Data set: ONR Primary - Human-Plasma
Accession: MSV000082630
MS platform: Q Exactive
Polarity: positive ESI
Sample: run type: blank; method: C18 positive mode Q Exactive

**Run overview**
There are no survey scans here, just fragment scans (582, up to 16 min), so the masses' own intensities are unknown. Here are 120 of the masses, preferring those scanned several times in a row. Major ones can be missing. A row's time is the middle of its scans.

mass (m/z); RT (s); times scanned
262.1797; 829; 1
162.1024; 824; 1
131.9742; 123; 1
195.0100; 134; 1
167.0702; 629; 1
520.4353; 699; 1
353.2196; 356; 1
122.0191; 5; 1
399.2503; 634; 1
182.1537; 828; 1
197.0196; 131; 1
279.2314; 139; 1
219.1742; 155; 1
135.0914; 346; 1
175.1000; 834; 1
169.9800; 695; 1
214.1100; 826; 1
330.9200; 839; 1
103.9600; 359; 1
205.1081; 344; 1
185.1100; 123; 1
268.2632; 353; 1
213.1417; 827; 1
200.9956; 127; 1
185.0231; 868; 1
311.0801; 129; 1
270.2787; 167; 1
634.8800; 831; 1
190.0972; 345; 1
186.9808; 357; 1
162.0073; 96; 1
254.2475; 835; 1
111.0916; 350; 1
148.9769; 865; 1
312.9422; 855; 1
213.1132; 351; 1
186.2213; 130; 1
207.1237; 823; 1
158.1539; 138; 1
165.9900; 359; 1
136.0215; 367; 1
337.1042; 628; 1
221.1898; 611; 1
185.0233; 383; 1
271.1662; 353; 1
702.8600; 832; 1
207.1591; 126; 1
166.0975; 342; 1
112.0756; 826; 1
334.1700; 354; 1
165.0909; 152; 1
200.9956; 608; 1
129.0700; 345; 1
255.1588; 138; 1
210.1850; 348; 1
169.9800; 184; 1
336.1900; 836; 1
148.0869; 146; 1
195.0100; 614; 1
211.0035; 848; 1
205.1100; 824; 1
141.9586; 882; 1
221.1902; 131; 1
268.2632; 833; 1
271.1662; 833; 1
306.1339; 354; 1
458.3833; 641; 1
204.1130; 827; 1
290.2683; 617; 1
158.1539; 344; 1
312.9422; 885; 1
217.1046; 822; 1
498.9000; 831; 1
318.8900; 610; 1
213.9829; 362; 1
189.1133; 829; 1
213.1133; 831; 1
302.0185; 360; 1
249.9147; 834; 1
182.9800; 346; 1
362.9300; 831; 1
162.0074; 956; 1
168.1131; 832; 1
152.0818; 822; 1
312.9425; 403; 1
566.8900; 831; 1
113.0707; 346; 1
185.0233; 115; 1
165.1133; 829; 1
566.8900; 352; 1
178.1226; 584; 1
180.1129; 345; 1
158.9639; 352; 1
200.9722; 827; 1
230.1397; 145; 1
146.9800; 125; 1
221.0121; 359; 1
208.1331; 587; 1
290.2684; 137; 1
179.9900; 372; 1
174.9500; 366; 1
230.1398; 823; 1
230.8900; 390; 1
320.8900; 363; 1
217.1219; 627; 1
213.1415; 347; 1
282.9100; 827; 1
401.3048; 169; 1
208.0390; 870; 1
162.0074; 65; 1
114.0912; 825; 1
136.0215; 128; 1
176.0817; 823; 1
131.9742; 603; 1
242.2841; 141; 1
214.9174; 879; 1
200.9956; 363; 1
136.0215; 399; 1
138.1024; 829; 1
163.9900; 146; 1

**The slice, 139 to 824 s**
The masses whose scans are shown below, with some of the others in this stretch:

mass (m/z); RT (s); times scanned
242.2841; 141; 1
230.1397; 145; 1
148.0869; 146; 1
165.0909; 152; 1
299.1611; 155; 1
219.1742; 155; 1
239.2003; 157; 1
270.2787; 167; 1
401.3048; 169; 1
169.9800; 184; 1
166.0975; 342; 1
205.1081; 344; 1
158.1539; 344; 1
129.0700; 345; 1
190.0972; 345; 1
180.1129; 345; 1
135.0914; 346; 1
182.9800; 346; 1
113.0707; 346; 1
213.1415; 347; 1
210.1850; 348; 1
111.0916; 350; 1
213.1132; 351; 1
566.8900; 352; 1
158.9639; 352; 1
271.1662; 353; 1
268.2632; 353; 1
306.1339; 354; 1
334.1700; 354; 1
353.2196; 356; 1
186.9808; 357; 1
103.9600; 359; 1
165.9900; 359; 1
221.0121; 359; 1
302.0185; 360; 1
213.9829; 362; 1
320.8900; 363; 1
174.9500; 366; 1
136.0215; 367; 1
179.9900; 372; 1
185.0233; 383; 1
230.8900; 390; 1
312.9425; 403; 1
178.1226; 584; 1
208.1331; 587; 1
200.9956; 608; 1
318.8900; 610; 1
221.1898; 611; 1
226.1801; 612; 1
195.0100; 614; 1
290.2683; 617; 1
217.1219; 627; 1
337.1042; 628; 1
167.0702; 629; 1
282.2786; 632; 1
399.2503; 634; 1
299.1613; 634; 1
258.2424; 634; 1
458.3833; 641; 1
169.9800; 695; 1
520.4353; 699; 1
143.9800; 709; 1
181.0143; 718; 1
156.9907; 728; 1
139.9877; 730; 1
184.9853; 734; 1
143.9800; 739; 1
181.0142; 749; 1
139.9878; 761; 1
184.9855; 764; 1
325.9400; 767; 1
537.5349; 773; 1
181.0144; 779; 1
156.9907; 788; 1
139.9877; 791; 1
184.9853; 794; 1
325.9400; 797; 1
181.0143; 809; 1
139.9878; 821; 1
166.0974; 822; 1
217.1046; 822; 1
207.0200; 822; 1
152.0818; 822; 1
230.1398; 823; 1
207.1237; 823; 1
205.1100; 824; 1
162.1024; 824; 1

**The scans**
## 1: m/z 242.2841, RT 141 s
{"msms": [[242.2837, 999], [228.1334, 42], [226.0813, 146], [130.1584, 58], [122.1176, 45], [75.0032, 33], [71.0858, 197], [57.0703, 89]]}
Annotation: The ion is C16H36N+. Likely class: Organonitrogen compounds.
Peaks: 57.0703: C4H9+; 71.0858: C5H11+; 130.1584: C8H20N+; 242.2837: C16H36N+ precursor

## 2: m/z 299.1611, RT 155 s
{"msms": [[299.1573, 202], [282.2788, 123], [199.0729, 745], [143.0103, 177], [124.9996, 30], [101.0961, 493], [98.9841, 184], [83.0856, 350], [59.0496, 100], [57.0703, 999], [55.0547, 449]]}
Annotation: Level 2: Bis(2-butoxyethyl) hydrogen phosphate | C12H27O6P | [M+H]+ | C(CCC)OCCOP(=O)(O)OCCOCCCC.
Peaks: 55.0547: C4H7+; 57.0703: C4H9+ (piece *CCCC); 59.0496: C3H7O+; 83.0856: C6H11+; 98.9841: H4O4P+; 101.0961: C6H13O+ (piece *CCOCCCC); 143.0103: C2H8O5P+; 199.0729: C6H16O5P+ (piece *OP(=O)(O)OCCOCCCC)

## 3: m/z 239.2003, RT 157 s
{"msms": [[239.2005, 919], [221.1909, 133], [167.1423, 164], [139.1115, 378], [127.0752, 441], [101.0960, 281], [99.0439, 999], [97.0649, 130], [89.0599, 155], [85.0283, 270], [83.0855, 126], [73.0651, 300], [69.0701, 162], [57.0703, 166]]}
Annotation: The ion is C15H27O2+.
Peaks: 57.0703: C4H9+; 69.0701: C5H9+; 73.0651: C4H9O+; 83.0855: C6H11+; 85.0283: C4H5O2+; 97.0649: C6H9O+; 99.0439: C5H7O2+; 101.0960: C6H13O+; 127.0752: C7H11O2+; 139.1115: C9H15O+; 167.1423: C11H19O+; 221.1909: C15H25O+; 239.2005: C15H27O2+ precursor

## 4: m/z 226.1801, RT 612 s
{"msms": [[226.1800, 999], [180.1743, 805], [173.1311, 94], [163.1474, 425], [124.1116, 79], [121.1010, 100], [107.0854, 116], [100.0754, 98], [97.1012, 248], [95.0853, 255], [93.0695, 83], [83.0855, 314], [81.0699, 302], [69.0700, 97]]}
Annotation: The ion is C13H24NO2+.
Peaks: 69.0700: C5H9+; 81.0699: C6H9+; 83.0855: C6H11+; 93.0695: C7H9+; 95.0853: C7H11+; 97.1012: C7H13+; 100.0754: C5H10NO+; 107.0854: C8H11+; 121.1010: C9H13+; 124.1116: C8H14N+; 163.1474: C12H19+; 180.1743: C12H22N+; 226.1800: C13H24NO2+ precursor

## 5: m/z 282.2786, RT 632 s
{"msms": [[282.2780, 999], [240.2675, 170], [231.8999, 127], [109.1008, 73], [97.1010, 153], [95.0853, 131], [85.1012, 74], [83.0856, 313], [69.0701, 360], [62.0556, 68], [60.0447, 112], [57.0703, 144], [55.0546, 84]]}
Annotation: The ion is C18H36NO+.
Possible structures (probability): N-[(E)-hexadec-2-enyl]acetamide, CCCCCCCCCCCCCC=CCNC(C)=O as [M+H]+ (0.29); N-[(2S,3R)-3-hydroxyhexadecan-2-yl]acetamide, CCCCCCCCCCCCCC(O)C(C)NC(C)=O as [M+H-H2O]+ (0.08); something else (0.63)
Peaks: 55.0546: C4H7+; 57.0703: C4H9+; 60.0447: C2H6NO+; 69.0701: C5H9+; 83.0856: C6H11+; 85.1012: C6H13+; 95.0853: C7H11+; 97.1010: C7H13+; 109.1008: C8H13+; 240.2675: C16H34N+; 282.2780: C18H36NO+ precursor

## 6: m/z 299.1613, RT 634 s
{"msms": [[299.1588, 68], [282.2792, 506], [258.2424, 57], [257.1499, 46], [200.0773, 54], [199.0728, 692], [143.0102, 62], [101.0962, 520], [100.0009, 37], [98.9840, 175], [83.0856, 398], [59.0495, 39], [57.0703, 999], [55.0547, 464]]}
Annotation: Putatively Bis(2-butoxyethyl) hydrogen phosphate (C12H27O6P, [M+H]+): CCCCOCCOP(=O)(O)OCCOCCCC.
Peaks: 55.0547: C4H7+; 57.0703: C4H9+ (piece *CCCC); 59.0495: C3H7O+; 83.0856: C6H11+; 98.9840: H4O4P+; 101.0962: C6H13O+ (piece *CCOCCCC); 143.0102: C2H8O5P+; 199.0728: C6H16O5P+ (piece *OP(=O)(O)OCCOCCCC); 299.1588: C12H28O6P+ precursor

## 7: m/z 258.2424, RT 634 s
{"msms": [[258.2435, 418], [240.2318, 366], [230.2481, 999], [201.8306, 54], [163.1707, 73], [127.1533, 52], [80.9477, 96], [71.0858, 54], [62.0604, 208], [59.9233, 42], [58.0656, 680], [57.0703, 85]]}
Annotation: Likely formula C15H31NO2 ([M+H]+, ion C15H32NO2+).
Possible structures for C15H31NO2 [M+H]+ (probability): CCCCCCCCCCCCN(C=O)CCO (in silico) (0.20); something else (0.80)
Peaks: 57.0703: C4H9+; 58.0656: C3H8N+; 62.0604: C2H8NO+; 71.0858: C5H11+; 230.2481: C14H32NO+; 240.2318: C15H30NO+; 258.2435: C15H32NO2+ precursor

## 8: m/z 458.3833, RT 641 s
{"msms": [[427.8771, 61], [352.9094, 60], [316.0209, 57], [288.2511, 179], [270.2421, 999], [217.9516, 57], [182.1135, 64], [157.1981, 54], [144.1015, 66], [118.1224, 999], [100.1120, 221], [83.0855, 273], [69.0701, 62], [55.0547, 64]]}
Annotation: Likely formula C26H51NO5 ([M+H]+, ion C26H52NO5+). Likely class: Fatty Acyls.
Peaks: 55.0547: C4H7+; 69.0701: C5H9+; 83.0855: C6H11+; 100.1120: C6H14N+; 118.1224: C6H16NO+; 144.1015: C7H14NO2+; 270.2421: C16H32NO2+

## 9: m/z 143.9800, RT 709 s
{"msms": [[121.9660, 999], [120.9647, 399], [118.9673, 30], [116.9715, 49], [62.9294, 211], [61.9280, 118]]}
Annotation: Reads as inorganic or metal-containing ion.

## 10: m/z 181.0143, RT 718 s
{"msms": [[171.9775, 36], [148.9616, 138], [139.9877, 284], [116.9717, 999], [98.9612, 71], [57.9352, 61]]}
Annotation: Reads as inorganic or metal-containing ion.

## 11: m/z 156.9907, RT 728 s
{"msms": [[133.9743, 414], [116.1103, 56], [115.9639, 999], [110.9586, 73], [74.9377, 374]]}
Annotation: Probably not a sample metabolite as such: nickel adduct ion, NiC4H7N2O+.

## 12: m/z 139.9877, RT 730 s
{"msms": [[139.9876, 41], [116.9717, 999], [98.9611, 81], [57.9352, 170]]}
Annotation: Reads as inorganic or metal-containing ion.

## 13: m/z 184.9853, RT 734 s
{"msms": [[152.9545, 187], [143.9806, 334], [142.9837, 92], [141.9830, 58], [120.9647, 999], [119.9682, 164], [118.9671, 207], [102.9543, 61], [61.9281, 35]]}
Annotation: Reads as inorganic or metal-containing ion.

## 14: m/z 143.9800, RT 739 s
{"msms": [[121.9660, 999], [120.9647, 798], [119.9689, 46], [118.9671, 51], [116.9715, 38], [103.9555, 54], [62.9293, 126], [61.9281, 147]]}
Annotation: Reads as inorganic or metal-containing ion.

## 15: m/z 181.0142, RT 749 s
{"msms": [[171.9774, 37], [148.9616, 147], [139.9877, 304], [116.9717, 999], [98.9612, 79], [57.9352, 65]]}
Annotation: Reads as inorganic or metal-containing ion.

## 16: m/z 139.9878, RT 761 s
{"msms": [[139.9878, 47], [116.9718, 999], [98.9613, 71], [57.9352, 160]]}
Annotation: Reads as inorganic or metal-containing ion.

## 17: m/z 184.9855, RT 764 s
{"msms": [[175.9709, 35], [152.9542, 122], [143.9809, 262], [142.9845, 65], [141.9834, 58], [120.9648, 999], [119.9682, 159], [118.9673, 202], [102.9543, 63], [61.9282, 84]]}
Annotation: Reads as inorganic or metal-containing ion.

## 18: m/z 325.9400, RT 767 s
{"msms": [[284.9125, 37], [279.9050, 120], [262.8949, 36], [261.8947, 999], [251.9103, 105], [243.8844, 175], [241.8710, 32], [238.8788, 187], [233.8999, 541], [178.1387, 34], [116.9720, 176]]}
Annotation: Reads as inorganic or metal-containing ion.

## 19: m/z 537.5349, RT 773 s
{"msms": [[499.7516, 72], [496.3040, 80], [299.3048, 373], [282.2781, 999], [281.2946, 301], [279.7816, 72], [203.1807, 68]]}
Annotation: Tentatively N-[2-(hexadecanoylamino)ethyl]hexadecanamide, CCCCCCCCCCCCCCCC(=O)NCCNC(=O)CCCCCCCCCCCCCCC or a related isomer (C34H68N2O2, [M+H]+). Likely class: Fatty Acyls.
Possible structures for C34H68N2O2 [M+H]+ (probability): N-[2-(hexadecanoylamino)ethyl]hexadecanamide, CCCCCCCCCCCCCCCC(=O)NCCNC(=O)CCCCCCCCCCCCCCC (0.42); 2-hexyl-N-[2-(2-hexyldecanoylamino)ethyl]decanamide, CCCCCCCCC(CCCCCC)C(=O)NCCNC(=O)C(CCCCCC)CCCCCCCC (0.04); something else (0.54)
Peaks: 281.2946: C18H37N2+; 282.2781: C18H36NO+; 299.3048: C18H39N2O+

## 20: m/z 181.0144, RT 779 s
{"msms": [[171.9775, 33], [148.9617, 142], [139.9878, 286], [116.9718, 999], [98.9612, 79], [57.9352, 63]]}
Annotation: Reads as inorganic or metal-containing ion.

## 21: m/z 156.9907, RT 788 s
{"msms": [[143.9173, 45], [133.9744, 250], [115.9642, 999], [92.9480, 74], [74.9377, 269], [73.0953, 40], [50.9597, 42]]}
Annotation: Reads as inorganic or metal-containing ion.

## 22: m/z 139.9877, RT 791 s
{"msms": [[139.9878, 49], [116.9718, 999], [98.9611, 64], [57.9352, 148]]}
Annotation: Reads as inorganic or metal-containing ion.

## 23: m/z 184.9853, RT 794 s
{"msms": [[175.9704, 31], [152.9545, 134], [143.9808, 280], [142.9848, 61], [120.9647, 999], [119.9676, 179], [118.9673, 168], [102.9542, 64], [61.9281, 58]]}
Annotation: Reads as inorganic or metal-containing ion.

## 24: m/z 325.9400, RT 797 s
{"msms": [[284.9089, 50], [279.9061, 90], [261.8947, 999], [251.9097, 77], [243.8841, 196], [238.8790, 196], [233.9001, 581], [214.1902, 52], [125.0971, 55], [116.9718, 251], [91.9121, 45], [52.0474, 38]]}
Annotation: Reads as inorganic or metal-containing ion.

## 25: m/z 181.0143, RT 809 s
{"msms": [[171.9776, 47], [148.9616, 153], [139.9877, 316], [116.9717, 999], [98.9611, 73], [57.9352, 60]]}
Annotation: Reads as inorganic or metal-containing ion.

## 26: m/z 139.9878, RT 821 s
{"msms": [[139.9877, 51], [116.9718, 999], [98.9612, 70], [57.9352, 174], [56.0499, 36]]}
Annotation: Reads as inorganic or metal-containing ion.

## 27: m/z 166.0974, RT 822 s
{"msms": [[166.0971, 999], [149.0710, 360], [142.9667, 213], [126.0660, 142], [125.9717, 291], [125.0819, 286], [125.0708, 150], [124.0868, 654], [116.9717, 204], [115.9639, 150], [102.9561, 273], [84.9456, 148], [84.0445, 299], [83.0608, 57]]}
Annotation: Likely formula C8H11N3O ([M+H]+, ion C8H12N3O+). This scan alone may not settle the call.
Possible structures for C8H11N3O [M+H]+ (probability): N-(2,4-diaminophenyl)acetamide, CC(=O)Nc1ccc(N)cc1N (0.11); N-(5,6-dimethylpyrimidin-4-yl)acetamide, CC(=O)Nc1ncnc(C)c1C (0.08); CC(=O)Nc1cc(C)cc(N)n1 (in silico) (0.04); something else (0.77)
Peaks: 83.0608: C4H7N2+; 84.0445: C4H6NO+; 124.0868: C6H10N3+; 125.0708: C6H9N2O+; 126.0660: C5H8N3O+; 149.0710: C8H9N2O+; 166.0971: C8H12N3O+ precursor

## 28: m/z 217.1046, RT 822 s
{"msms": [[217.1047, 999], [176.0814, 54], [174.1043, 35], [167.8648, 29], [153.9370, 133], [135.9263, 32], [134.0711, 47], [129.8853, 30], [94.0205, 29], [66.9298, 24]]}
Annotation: Reads as inorganic or metal-containing ion. This scan alone may not settle the call.

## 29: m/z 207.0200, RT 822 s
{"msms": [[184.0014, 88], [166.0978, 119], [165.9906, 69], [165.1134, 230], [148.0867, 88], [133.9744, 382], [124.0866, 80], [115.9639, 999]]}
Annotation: No formula scored well. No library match.

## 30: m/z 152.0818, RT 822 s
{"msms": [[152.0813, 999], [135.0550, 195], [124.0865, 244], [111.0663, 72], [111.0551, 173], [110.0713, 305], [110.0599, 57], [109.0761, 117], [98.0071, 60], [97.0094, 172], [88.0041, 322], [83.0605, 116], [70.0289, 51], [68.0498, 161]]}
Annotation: The ion is C7H10N3O+.
Peaks: 68.0498: C4H6N+; 70.0289: C3H4NO+; 83.0605: C4H7N2+; 109.0761: C6H9N2+; 110.0599: C6H8NO+; 110.0713: C5H8N3+; 111.0551: C5H7N2O+; 124.0865: C6H10N3+; 135.0550: C7H7N2O+; 152.0813: C7H10N3O+ precursor

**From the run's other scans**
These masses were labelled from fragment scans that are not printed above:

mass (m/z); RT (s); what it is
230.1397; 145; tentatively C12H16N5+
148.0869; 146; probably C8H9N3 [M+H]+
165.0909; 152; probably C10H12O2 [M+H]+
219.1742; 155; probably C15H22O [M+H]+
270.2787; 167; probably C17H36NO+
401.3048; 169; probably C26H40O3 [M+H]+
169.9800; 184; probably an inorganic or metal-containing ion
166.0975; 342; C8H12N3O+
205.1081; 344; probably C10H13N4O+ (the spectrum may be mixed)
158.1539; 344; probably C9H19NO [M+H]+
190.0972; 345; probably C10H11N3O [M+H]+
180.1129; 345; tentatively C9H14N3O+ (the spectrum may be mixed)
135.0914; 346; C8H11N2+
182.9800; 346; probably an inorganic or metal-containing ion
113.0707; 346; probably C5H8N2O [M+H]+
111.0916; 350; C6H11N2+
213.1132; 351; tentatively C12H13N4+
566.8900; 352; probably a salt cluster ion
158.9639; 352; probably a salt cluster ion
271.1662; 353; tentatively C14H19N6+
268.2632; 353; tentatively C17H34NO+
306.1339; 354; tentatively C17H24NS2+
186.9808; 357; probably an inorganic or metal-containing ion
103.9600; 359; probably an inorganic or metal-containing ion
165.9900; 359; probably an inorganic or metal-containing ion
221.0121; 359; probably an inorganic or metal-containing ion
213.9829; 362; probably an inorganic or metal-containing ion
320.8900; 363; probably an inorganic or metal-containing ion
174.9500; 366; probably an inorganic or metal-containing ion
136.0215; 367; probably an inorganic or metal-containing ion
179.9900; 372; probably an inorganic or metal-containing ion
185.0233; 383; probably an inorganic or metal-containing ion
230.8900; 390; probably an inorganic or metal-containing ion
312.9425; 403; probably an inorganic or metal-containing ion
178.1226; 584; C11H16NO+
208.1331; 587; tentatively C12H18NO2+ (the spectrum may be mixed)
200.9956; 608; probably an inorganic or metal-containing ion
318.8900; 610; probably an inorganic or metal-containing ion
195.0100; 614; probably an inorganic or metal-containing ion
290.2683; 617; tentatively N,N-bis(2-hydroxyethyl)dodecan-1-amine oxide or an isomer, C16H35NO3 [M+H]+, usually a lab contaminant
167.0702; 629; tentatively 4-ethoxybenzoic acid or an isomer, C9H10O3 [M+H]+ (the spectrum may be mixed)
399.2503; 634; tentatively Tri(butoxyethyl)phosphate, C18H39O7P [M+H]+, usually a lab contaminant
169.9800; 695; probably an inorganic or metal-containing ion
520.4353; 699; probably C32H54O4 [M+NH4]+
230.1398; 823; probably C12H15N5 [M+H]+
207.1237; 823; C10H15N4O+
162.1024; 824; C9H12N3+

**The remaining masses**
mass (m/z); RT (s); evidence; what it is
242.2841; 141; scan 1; C16H36N+
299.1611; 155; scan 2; putatively Bis(2-butoxyethyl) hydrogen phosphate, C12H27O6P [M+H]+, usually a lab contaminant
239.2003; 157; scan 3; C15H27O2+
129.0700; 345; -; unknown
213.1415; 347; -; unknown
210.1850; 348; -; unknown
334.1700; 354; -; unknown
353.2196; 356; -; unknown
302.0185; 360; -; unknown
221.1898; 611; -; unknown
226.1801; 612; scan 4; C13H24NO2+
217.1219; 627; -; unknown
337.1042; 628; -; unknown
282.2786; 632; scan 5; C18H36NO+
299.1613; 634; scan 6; putatively Bis(2-butoxyethyl) hydrogen phosphate, C12H27O6P [M+H]+, usually a lab contaminant
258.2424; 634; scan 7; probably C15H31NO2 [M+H]+
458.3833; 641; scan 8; probably C26H51NO5 [M+H]+
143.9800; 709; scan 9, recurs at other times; probably an inorganic or metal-containing ion (perhaps background, or a peak's tail)
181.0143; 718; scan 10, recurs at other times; probably an inorganic or metal-containing ion (perhaps background, or a peak's tail)
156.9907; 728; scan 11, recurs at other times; probably a nickel adduct ion (perhaps background, or a peak's tail)
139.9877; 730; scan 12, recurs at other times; probably an inorganic or metal-containing ion (perhaps background, or a peak's tail)
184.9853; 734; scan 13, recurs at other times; probably an inorganic or metal-containing ion (perhaps background, or a peak's tail)
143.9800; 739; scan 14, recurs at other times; probably an inorganic or metal-containing ion (perhaps background, or a peak's tail)
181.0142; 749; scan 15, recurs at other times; probably an inorganic or metal-containing ion (perhaps background, or a peak's tail)
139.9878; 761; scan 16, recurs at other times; probably an inorganic or metal-containing ion (perhaps background, or a peak's tail)
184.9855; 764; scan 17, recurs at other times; probably an inorganic or metal-containing ion (perhaps background, or a peak's tail)
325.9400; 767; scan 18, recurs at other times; probably an inorganic or metal-containing ion (perhaps background, or a peak's tail)
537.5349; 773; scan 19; tentatively N-[2-(hexadecanoylamino)ethyl]hexadecanamide or an isomer, C34H68N2O2 [M+H]+, usually a lab contaminant
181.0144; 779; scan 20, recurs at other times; probably an inorganic or metal-containing ion (perhaps background, or a peak's tail)
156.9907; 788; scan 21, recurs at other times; probably an inorganic or metal-containing ion (perhaps background, or a peak's tail)
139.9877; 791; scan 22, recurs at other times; probably an inorganic or metal-containing ion (perhaps background, or a peak's tail)
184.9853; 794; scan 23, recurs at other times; probably an inorganic or metal-containing ion (perhaps background, or a peak's tail)
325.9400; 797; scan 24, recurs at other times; probably an inorganic or metal-containing ion (perhaps background, or a peak's tail)
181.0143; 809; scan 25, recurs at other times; probably an inorganic or metal-containing ion (perhaps background, or a peak's tail)
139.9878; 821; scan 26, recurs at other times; probably an inorganic or metal-containing ion (perhaps background, or a peak's tail)
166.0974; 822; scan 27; probably C8H11N3O [M+H]+
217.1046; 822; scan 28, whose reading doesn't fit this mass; unknown
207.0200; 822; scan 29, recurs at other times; unknown (perhaps background, or a peak's tail)
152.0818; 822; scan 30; C7H10N3O+
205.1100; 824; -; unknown